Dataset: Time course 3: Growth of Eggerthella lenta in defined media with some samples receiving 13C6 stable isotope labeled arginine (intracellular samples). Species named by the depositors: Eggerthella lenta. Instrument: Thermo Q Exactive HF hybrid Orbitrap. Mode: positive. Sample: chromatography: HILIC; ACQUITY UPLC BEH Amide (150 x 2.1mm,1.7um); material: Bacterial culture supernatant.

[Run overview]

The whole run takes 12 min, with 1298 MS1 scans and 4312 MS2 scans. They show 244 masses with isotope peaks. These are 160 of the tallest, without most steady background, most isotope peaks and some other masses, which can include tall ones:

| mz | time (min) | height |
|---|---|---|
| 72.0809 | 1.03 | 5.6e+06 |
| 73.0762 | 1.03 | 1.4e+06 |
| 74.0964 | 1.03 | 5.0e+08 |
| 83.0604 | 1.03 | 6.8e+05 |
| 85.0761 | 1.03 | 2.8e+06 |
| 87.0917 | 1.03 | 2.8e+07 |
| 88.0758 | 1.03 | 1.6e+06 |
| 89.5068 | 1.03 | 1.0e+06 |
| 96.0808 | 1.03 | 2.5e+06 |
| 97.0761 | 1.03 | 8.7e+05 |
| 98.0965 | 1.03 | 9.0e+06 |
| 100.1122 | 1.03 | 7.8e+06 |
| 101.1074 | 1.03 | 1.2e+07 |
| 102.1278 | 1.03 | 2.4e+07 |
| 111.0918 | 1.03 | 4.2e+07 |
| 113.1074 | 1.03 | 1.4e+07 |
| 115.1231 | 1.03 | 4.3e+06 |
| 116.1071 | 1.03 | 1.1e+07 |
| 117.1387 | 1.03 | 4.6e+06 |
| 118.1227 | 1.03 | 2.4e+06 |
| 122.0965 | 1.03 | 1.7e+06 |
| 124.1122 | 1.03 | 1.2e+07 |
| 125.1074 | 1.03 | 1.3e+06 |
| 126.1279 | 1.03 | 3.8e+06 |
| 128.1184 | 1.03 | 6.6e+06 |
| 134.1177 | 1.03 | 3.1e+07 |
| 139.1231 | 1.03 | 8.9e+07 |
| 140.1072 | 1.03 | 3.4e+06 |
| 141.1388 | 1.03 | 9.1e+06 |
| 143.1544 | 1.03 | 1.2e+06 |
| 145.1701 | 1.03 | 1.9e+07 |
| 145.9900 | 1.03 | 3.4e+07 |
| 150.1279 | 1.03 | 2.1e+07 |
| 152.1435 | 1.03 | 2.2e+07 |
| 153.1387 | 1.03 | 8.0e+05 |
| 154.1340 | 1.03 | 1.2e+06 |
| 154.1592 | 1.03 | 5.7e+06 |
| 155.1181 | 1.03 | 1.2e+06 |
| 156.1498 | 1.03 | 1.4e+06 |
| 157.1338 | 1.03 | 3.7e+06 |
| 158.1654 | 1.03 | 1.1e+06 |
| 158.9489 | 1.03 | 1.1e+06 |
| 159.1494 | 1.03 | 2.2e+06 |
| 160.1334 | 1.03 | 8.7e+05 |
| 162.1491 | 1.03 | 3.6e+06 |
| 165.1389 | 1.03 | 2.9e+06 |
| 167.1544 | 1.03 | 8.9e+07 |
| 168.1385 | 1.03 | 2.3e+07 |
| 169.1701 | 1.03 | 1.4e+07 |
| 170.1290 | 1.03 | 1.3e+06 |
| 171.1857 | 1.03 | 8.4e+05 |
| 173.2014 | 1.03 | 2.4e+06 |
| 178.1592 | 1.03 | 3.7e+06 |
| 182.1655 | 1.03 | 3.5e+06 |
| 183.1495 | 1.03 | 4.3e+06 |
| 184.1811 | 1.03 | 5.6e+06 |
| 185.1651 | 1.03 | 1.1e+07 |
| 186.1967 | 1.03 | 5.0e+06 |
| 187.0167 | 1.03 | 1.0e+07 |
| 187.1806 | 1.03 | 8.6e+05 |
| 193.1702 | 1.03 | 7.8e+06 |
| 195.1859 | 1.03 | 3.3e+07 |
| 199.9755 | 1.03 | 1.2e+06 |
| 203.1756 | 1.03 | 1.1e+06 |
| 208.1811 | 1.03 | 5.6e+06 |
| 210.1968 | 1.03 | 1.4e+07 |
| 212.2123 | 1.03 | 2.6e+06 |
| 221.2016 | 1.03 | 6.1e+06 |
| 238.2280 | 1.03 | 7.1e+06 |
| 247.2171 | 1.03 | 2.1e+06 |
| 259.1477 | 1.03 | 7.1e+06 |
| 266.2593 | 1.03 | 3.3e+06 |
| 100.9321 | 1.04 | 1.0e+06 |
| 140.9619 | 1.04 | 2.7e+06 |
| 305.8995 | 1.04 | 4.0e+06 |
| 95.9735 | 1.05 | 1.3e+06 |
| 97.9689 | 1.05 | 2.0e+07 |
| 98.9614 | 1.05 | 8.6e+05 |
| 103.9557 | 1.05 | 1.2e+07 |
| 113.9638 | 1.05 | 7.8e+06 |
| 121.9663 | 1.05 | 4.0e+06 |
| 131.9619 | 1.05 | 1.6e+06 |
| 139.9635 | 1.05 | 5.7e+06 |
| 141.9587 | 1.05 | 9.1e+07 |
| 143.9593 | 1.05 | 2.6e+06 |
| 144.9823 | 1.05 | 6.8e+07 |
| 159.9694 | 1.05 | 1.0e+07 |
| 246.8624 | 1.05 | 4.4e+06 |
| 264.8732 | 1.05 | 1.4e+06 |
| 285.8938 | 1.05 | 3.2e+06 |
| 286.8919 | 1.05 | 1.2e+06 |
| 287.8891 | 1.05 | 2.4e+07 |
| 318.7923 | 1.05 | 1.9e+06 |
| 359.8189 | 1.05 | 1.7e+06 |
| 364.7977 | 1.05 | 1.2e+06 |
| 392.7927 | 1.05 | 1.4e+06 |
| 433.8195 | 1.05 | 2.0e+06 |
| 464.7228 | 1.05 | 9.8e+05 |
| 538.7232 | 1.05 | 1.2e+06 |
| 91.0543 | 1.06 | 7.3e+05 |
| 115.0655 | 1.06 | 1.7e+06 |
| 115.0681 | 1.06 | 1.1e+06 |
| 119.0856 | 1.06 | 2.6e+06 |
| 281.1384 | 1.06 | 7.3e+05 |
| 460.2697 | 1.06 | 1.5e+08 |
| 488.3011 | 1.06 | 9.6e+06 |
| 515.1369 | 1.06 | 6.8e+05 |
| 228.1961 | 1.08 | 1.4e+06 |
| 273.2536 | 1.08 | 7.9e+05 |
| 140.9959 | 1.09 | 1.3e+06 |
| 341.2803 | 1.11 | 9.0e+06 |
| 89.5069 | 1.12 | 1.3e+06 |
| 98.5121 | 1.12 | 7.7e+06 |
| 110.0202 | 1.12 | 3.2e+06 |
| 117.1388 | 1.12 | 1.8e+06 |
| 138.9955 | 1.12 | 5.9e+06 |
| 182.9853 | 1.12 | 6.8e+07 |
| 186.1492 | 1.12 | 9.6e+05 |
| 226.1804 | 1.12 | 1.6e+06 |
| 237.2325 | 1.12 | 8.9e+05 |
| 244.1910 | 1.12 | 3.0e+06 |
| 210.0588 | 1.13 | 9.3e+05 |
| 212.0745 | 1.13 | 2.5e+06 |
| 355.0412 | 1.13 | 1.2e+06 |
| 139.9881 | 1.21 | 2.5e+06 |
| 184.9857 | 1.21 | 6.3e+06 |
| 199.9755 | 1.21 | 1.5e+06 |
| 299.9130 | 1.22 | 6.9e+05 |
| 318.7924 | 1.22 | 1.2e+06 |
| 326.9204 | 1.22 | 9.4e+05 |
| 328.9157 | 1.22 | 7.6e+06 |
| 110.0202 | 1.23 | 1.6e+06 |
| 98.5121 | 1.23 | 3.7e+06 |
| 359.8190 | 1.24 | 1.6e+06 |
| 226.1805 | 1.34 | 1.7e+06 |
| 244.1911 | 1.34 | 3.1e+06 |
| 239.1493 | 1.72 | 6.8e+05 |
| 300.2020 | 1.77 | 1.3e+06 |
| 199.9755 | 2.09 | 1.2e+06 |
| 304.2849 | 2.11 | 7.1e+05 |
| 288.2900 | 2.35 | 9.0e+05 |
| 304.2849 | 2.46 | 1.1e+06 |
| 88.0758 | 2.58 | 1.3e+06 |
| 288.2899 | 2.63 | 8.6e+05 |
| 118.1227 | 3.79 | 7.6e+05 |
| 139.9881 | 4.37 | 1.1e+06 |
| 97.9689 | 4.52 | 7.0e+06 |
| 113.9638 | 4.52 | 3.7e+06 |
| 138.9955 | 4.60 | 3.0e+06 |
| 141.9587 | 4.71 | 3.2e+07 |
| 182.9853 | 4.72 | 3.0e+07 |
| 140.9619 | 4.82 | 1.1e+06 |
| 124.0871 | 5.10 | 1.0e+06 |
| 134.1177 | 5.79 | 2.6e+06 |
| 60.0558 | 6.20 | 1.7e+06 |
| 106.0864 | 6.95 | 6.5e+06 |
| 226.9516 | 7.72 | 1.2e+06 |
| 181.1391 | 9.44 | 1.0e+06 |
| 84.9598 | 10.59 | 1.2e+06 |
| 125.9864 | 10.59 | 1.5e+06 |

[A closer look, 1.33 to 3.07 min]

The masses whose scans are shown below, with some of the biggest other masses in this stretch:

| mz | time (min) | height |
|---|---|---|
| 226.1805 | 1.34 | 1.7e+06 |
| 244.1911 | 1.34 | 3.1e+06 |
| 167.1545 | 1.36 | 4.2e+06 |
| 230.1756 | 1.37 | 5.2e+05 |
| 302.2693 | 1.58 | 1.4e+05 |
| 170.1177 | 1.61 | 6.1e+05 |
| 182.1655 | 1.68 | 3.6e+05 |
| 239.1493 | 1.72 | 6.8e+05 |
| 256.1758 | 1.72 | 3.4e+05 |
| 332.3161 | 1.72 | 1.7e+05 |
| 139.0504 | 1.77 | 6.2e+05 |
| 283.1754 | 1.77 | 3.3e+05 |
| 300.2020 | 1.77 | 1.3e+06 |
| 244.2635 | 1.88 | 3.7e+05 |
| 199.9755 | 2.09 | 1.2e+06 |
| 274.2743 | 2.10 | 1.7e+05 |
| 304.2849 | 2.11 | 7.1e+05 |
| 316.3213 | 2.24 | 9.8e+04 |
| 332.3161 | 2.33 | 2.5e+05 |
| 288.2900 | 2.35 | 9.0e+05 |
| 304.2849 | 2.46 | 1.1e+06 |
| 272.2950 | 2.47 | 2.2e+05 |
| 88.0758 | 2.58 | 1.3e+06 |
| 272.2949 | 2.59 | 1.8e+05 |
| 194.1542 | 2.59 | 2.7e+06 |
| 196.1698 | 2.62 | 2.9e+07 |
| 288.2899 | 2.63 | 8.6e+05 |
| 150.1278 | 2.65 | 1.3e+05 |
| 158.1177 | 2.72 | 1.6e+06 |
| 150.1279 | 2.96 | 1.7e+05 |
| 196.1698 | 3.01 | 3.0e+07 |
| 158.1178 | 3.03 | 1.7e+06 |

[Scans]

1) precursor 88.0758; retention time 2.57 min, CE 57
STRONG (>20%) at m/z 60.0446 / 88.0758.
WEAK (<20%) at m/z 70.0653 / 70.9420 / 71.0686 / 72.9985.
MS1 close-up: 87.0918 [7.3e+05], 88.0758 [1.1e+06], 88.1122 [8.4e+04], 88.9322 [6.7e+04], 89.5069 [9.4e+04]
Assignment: Assigned product ions: 70.0653 C4H8N+, 60.0446 C2H6NO+. Ion C4H10NO+, likely [M+H]+ of C4H9NO; structure open. Estimated probability 0.97.
Candidates for C4H9NO [M+H]+, with the chance of each:
N-ethylacetamide, CCNC(C)=O, p=0.49
other, p=0.51

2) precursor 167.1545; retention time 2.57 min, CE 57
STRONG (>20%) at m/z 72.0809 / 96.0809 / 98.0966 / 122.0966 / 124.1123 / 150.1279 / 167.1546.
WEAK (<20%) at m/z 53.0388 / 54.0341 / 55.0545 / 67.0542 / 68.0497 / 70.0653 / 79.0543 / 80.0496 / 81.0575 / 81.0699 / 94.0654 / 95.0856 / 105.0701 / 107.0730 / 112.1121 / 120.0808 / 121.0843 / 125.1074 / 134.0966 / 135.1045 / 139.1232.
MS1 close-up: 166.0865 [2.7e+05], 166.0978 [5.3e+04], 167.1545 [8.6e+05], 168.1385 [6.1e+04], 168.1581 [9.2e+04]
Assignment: Ion formula C10H19N2+; adduct and structure open. Estimated probability 0.99. Likely class: Organonitrogen compounds.

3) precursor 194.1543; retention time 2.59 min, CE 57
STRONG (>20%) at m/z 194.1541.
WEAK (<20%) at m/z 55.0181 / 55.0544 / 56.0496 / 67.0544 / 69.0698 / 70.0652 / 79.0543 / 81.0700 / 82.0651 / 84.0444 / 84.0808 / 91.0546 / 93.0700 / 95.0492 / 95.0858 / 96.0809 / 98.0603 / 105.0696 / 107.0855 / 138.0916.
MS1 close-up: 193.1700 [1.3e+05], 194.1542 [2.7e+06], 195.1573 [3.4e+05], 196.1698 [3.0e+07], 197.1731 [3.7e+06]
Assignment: Ion C12H20NO+, likely [M+H]+ of C12H19NO; structure open. Estimated probability 0.86.
Candidates for C12H19NO [M+H]+, with the chance of each:
1-azatricyclo[7.3.1.05,13]tridecan-2-one, O=C1CCC2CCCC3CCCN1C32, p=0.15
4-methyl-9-azatricyclo[7.3.0.03,5]dodecan-8-one, CC1C2CCC(=O)N3CCCC3CC12, p=0.06
C=CCC1CCCC(=O)N2CCCC12, p=0.05
other, p=0.74

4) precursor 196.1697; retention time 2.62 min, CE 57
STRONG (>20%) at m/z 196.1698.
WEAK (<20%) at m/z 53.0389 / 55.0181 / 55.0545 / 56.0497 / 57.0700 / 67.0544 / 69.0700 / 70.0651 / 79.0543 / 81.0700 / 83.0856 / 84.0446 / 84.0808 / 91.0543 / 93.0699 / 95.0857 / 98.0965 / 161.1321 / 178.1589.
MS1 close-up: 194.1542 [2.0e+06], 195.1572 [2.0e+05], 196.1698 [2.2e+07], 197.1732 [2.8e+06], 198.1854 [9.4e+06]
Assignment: Assigned product ions: 95.0857 C7H11+, 84.0446 C4H6NO+, 81.0700 C6H9+, 79.0543 C6H7+, 67.0544 C5H7+, 55.0545 C4H7+. Ion C12H22NO+, likely [M+H]+ of C12H21NO; structure open. Estimated probability 0.75.
Candidates for C12H21NO [M+H]+, with the chance of each:
5-[(E)-oct-1-enyl]pyrrolidin-2-one, CCCCCCC=CC1CCC(=O)N1, p=0.17
other, p=0.83

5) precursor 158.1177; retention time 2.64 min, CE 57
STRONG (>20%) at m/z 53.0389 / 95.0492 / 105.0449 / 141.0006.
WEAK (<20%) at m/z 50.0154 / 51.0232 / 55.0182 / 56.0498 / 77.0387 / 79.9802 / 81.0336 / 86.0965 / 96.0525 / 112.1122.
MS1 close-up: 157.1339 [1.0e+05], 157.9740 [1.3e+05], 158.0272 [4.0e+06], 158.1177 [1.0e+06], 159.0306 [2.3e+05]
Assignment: Ion formula C8H16NO2+; adduct and structure open. Estimated probability 0.98.

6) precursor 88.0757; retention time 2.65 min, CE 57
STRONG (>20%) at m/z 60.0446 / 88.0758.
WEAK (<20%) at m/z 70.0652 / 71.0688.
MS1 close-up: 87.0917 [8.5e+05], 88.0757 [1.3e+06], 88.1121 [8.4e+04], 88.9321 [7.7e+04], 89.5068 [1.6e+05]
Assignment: Ion C4H10NO+, likely [M+H]+ of C4H9NO; structure open. Estimated probability 0.97.
Candidates for C4H9NO [M+H]+, with the chance of each:
N-ethylacetamide, CCNC(C)=O, p=0.49
other, p=0.51

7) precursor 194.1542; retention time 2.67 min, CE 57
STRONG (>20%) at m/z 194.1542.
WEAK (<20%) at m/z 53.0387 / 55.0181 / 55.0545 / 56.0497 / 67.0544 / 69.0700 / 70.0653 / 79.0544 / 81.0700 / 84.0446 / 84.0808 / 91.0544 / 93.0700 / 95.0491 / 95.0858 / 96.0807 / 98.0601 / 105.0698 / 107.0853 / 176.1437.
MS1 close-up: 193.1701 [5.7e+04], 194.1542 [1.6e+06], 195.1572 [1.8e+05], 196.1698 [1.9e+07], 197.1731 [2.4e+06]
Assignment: Ion C12H20NO+, likely [M+H]+ of C12H19NO; structure open. Estimated probability 0.86.
Candidates for C12H19NO [M+H]+, with the chance of each:
1-azatricyclo[7.3.1.05,13]tridecan-2-one, O=C1CCC2CCCC3CCCN1C32, p=0.15
4-methyl-9-azatricyclo[7.3.0.03,5]dodecan-8-one, CC1C2CCC(=O)N3CCCC3CC12, p=0.06
C=CCC1CCCC(=O)N2CCCC12, p=0.05
other, p=0.74

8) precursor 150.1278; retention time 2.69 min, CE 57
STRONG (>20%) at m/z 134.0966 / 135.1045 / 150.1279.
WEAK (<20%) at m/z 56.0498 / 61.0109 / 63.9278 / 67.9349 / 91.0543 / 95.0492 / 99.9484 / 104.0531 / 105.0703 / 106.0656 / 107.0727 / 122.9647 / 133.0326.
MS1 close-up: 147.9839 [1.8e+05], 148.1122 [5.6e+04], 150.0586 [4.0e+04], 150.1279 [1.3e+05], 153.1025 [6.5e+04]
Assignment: Ion formula C10H16N+; adduct and structure open. Estimated probability 1.00.

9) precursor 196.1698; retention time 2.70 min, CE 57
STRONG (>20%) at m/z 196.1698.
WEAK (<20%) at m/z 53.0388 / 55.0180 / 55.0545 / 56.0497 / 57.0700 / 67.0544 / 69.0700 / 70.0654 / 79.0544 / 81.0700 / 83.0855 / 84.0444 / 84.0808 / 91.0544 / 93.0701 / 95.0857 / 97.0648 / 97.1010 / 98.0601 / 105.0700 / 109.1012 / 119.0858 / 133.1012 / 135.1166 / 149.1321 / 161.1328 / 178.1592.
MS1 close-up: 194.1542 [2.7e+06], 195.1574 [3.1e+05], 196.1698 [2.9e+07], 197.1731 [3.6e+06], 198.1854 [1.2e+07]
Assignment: Ion C12H22NO+, likely [M+H]+ of C12H21NO; structure open. Estimated probability 0.74.
Candidates for C12H21NO [M+H]+, with the chance of each:
5-[(E)-oct-1-enyl]pyrrolidin-2-one, CCCCCCC=CC1CCC(=O)N1, p=0.16
other, p=0.84

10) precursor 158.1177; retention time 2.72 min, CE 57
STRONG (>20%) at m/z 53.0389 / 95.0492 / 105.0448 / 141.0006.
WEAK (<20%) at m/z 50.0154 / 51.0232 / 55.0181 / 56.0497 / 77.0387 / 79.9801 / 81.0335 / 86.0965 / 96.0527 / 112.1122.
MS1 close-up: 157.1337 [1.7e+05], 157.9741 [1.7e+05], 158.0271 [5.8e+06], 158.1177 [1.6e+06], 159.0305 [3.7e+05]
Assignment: Ion formula C8H16NO2+; adduct and structure open. Estimated probability 0.98.

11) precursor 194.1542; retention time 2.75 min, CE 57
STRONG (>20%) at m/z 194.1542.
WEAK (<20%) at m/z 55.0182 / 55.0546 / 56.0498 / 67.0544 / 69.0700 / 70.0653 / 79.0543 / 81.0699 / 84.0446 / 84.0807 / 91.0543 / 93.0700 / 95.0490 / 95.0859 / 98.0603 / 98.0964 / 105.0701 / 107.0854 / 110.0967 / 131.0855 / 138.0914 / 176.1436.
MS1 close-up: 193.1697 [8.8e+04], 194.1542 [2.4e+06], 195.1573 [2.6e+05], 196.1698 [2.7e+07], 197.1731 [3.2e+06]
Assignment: Ion C12H20NO+, likely [M+H]+ of C12H19NO; structure open. Estimated probability 0.86.
Candidates for C12H19NO [M+H]+, with the chance of each:
1-azatricyclo[7.3.1.05,13]tridecan-2-one, O=C1CCC2CCCC3CCCN1C32, p=0.15
4-methyl-9-azatricyclo[7.3.0.03,5]dodecan-8-one, CC1C2CCC(=O)N3CCCC3CC12, p=0.06
C=CCC1CCCC(=O)N2CCCC12, p=0.05
other, p=0.74

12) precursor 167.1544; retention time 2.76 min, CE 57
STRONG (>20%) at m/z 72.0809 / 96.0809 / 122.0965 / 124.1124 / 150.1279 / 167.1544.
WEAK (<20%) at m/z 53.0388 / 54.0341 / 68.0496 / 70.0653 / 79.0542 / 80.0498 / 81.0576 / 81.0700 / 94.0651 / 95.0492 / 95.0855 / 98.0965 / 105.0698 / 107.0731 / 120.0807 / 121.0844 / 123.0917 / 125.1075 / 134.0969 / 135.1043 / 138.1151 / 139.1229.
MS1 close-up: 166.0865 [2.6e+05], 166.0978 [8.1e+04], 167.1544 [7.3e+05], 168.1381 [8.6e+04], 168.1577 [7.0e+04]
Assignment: Fragments: 150.1279 C10H16N+, 122.0965 C8H12N+, 96.0809 C6H10N+, 72.0809 C4H10N+. Ion formula C10H19N2+; adduct and structure open. Estimated probability 0.99. Likely class: Organonitrogen compounds.

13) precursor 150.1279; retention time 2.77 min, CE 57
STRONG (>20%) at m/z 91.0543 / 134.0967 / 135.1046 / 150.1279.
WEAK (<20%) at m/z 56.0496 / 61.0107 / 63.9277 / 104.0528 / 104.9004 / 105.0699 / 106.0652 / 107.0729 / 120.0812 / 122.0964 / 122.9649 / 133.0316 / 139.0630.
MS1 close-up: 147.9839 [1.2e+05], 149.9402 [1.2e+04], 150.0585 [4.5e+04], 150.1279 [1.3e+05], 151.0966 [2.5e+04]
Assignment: Ion formula C10H16N+; adduct and structure open. Estimated probability 1.00.

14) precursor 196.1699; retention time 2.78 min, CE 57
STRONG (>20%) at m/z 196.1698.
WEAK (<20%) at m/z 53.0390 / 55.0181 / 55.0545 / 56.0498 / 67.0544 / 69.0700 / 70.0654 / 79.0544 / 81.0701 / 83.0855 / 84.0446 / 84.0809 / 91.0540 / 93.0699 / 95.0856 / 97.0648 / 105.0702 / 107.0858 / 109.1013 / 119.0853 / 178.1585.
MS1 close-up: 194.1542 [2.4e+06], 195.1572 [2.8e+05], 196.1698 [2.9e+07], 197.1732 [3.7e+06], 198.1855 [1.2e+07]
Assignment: Ion C12H22NO+, likely [M+H]+ of C12H21NO; structure open. Estimated probability 0.74.
Candidates for C12H21NO [M+H]+, with the chance of each:
5-[(E)-oct-1-enyl]pyrrolidin-2-one, CCCCCCC=CC1CCC(=O)N1, p=0.16
other, p=0.84

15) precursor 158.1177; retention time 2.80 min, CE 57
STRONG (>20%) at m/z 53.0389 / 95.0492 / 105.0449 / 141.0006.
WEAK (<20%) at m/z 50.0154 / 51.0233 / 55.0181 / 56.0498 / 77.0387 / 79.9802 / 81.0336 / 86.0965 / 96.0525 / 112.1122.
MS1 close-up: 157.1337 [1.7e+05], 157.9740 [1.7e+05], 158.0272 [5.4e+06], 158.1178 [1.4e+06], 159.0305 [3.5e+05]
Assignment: Assigned product ions: 95.0492 C6H7O+, 77.0387 C6H5+, 53.0389 C4H5+, 51.0233 C4H3+. Ion formula C8H16NO2+; adduct and structure open. Estimated probability 0.98.

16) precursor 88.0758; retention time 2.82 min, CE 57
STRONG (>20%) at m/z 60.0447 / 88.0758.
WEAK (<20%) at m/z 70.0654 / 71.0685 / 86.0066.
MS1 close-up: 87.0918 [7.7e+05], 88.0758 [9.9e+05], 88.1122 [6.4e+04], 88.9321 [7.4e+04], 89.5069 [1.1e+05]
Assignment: Ion C4H10NO+, likely [M+H]+ of C4H9NO; structure open. Estimated probability 0.97.
Candidates for C4H9NO [M+H]+, with the chance of each:
N-ethylacetamide, CCNC(C)=O, p=0.49
other, p=0.51

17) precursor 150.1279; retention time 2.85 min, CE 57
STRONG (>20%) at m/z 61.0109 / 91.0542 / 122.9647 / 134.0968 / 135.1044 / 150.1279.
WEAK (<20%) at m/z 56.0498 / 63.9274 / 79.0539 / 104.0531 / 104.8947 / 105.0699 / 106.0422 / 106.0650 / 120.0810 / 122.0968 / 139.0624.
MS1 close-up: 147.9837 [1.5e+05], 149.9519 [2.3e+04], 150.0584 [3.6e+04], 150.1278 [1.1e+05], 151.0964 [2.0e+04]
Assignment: Assigned product ions: 134.0968 C9H12N+, 106.0650 C7H8N+, 91.0542 C7H7+, 56.0498 C3H6N+. Ion formula C10H16N+; adduct and structure open. Estimated probability 1.00.

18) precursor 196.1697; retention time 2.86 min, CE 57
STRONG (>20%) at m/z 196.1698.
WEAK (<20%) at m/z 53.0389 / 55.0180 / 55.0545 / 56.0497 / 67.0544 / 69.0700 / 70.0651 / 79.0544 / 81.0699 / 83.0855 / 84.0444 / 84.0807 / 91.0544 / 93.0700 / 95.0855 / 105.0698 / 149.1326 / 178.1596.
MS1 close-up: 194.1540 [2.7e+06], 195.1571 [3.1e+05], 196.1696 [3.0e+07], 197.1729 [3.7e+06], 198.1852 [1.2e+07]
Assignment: Assigned ions: 67.0544 C5H7+, 55.0545 C4H7+. Ion C12H22NO+, likely [M+H]+ of C12H21NO; structure open. Estimated probability 0.75.
Candidates for C12H21NO [M+H]+, with the chance of each:
5-[(E)-oct-1-enyl]pyrrolidin-2-one, CCCCCCC=CC1CCC(=O)N1, p=0.17
other, p=0.83

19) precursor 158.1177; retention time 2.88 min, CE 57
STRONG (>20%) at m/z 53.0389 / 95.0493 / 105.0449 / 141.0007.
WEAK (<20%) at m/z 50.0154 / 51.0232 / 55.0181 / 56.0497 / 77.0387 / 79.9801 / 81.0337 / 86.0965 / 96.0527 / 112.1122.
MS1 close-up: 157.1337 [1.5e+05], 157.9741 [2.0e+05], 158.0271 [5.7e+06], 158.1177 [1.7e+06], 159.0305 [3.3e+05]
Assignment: Assigned product ions: 95.0493 C6H7O+, 77.0387 C6H5+, 53.0389 C4H5+, 51.0232 C4H3+. Ion formula C8H16NO2+; adduct and structure open. Estimated probability 0.98.

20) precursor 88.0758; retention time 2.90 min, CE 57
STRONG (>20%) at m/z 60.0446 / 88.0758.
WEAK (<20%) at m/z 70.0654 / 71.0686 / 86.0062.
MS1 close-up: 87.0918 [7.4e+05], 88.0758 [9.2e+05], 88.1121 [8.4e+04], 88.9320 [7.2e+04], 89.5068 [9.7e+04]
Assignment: Ion C4H10NO+, likely [M+H]+ of C4H9NO; structure open. Estimated probability 0.97.
Candidates for C4H9NO [M+H]+, with the chance of each:
N-ethylacetamide, CCNC(C)=O, p=0.49
other, p=0.51

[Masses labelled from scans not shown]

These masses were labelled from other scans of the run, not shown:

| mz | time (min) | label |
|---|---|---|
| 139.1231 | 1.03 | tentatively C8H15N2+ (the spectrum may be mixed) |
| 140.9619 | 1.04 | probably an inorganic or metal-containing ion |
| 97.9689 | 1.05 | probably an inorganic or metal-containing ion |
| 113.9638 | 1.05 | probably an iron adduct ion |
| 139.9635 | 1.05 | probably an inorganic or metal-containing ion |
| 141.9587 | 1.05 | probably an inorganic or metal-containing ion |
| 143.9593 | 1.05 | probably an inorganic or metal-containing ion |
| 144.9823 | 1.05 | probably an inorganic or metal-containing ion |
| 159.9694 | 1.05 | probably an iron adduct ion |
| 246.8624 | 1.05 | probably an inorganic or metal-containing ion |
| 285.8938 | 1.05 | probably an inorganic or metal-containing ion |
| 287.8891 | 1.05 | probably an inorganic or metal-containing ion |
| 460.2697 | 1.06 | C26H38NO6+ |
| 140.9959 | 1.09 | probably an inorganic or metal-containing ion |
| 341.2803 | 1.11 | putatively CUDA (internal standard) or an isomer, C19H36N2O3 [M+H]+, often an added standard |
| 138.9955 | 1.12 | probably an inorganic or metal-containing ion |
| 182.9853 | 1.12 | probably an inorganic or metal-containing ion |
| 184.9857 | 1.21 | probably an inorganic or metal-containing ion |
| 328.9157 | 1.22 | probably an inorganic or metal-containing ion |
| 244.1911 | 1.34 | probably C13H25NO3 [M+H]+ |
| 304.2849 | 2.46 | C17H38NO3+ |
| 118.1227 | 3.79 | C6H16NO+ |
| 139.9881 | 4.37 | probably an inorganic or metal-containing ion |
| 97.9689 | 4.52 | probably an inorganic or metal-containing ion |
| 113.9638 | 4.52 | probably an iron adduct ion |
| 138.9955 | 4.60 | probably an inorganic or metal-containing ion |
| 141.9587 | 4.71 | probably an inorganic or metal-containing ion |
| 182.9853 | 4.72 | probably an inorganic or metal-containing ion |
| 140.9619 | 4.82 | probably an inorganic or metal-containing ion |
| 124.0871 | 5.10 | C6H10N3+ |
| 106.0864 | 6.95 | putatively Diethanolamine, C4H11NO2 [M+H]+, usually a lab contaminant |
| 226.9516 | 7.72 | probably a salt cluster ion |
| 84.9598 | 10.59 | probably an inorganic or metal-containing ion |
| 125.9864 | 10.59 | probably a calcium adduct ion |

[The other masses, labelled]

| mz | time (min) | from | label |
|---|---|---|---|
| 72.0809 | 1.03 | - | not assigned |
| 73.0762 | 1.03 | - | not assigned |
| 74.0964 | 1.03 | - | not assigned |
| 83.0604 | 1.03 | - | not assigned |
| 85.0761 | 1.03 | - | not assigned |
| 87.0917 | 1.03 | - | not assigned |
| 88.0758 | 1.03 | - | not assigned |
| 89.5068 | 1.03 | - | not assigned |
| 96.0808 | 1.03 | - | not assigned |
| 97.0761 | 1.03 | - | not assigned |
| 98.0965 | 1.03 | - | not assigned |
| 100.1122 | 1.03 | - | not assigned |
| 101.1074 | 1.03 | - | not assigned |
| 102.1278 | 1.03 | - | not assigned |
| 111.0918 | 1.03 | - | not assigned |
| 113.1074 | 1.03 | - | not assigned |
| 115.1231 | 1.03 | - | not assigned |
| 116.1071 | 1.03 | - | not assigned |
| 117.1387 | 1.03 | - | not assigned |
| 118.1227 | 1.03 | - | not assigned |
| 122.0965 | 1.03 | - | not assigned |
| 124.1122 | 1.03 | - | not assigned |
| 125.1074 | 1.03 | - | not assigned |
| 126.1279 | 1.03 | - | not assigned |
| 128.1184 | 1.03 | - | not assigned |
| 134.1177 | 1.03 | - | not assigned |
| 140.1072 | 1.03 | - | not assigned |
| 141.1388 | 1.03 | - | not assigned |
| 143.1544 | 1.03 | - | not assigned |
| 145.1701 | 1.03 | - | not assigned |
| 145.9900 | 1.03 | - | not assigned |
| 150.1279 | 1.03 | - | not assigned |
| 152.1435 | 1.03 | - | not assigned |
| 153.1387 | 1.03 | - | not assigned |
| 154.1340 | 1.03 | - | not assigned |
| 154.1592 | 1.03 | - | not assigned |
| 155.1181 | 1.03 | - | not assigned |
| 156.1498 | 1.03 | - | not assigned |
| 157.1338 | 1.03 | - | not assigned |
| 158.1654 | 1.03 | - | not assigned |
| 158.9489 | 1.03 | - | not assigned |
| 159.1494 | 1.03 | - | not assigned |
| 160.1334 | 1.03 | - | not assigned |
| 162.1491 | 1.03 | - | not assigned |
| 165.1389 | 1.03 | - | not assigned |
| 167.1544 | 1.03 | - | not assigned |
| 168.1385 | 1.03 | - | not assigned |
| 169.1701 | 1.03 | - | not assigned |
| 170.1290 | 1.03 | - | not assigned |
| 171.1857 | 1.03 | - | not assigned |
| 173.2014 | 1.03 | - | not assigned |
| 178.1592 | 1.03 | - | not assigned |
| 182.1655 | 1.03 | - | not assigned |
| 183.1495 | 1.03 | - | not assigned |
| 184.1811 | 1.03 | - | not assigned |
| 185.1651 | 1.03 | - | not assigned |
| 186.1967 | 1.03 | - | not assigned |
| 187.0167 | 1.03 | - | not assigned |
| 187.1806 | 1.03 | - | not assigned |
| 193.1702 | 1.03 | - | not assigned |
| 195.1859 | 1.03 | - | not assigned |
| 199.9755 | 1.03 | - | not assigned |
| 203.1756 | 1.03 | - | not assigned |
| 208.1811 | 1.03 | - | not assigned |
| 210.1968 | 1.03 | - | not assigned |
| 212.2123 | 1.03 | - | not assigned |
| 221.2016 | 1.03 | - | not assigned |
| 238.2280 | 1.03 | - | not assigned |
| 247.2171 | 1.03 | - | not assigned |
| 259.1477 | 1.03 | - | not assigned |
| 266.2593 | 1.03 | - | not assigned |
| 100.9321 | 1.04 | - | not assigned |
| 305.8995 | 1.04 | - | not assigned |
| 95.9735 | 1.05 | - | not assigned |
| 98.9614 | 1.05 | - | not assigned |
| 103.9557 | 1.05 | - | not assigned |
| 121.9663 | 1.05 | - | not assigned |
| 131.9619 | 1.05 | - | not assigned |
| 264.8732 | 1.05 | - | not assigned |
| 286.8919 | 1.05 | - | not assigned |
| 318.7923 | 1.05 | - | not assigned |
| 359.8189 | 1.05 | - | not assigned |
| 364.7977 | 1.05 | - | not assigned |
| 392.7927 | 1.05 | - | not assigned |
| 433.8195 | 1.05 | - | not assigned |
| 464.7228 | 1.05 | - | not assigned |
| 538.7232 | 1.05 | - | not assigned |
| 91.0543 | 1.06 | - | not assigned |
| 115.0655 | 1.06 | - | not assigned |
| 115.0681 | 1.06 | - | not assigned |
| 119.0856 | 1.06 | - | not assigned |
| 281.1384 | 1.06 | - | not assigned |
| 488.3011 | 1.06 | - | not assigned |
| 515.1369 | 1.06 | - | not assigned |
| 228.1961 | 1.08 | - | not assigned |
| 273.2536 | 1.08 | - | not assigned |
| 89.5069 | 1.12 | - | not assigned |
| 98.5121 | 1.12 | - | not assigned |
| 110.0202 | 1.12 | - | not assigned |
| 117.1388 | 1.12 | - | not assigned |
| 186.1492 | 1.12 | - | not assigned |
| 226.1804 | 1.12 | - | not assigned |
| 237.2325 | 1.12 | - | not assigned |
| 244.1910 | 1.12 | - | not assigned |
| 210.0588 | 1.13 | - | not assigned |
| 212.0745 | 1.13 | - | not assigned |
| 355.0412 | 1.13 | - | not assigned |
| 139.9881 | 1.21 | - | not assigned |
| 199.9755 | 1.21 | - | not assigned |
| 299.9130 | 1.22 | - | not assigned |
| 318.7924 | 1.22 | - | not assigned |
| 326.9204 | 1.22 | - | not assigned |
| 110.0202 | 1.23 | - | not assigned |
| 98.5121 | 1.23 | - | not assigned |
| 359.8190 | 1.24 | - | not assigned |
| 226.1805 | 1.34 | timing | probably [M+H-H2O]+ of the molecule that gives 244.1911 (C13H25NO3) |
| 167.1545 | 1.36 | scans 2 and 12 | C10H19N2+ |
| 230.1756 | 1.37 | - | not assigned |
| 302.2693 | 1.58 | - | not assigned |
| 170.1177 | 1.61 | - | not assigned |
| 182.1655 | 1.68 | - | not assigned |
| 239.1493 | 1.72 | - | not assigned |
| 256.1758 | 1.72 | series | likely a PEG-type polymer or detergent, in a series 44.026 Da apart in neutral mass |
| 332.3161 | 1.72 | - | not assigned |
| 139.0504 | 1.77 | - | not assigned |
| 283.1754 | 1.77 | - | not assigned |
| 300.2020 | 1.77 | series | likely a PEG-type polymer or detergent, in a series 44.026 Da apart in neutral mass |
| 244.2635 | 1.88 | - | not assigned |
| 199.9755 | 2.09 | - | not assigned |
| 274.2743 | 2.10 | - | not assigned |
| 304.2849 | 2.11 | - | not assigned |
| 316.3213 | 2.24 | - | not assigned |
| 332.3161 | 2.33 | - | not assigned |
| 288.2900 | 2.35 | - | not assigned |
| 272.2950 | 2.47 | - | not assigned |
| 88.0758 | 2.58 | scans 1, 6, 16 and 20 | probably C4H9NO [M+H]+ |
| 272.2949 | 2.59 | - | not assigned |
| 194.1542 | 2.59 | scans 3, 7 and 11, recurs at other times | probably C12H19NO [M+H]+ (perhaps background, or a peak's tail) |
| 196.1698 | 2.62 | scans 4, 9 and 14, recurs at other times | probably C12H21NO [M+H]+ (perhaps background, or a peak's tail) |
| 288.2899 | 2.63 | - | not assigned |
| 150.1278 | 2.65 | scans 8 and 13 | C10H16N+ |
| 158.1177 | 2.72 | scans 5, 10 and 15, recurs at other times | C8H16NO2+ (perhaps background, or a peak's tail) |
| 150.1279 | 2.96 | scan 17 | C10H16N+ |
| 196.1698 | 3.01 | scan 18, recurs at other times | probably C12H21NO [M+H]+ (perhaps background, or a peak's tail) |
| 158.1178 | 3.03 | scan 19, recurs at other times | C8H16NO2+ (perhaps background, or a peak's tail) |
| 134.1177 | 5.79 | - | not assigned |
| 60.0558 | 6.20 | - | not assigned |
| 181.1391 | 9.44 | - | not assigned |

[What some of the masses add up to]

- At 1.34 min, 2 masses probably come from one molecule, C13H25NO3: 244.1911 [M+H]+ and 226.1805 [M+H-H2O]+.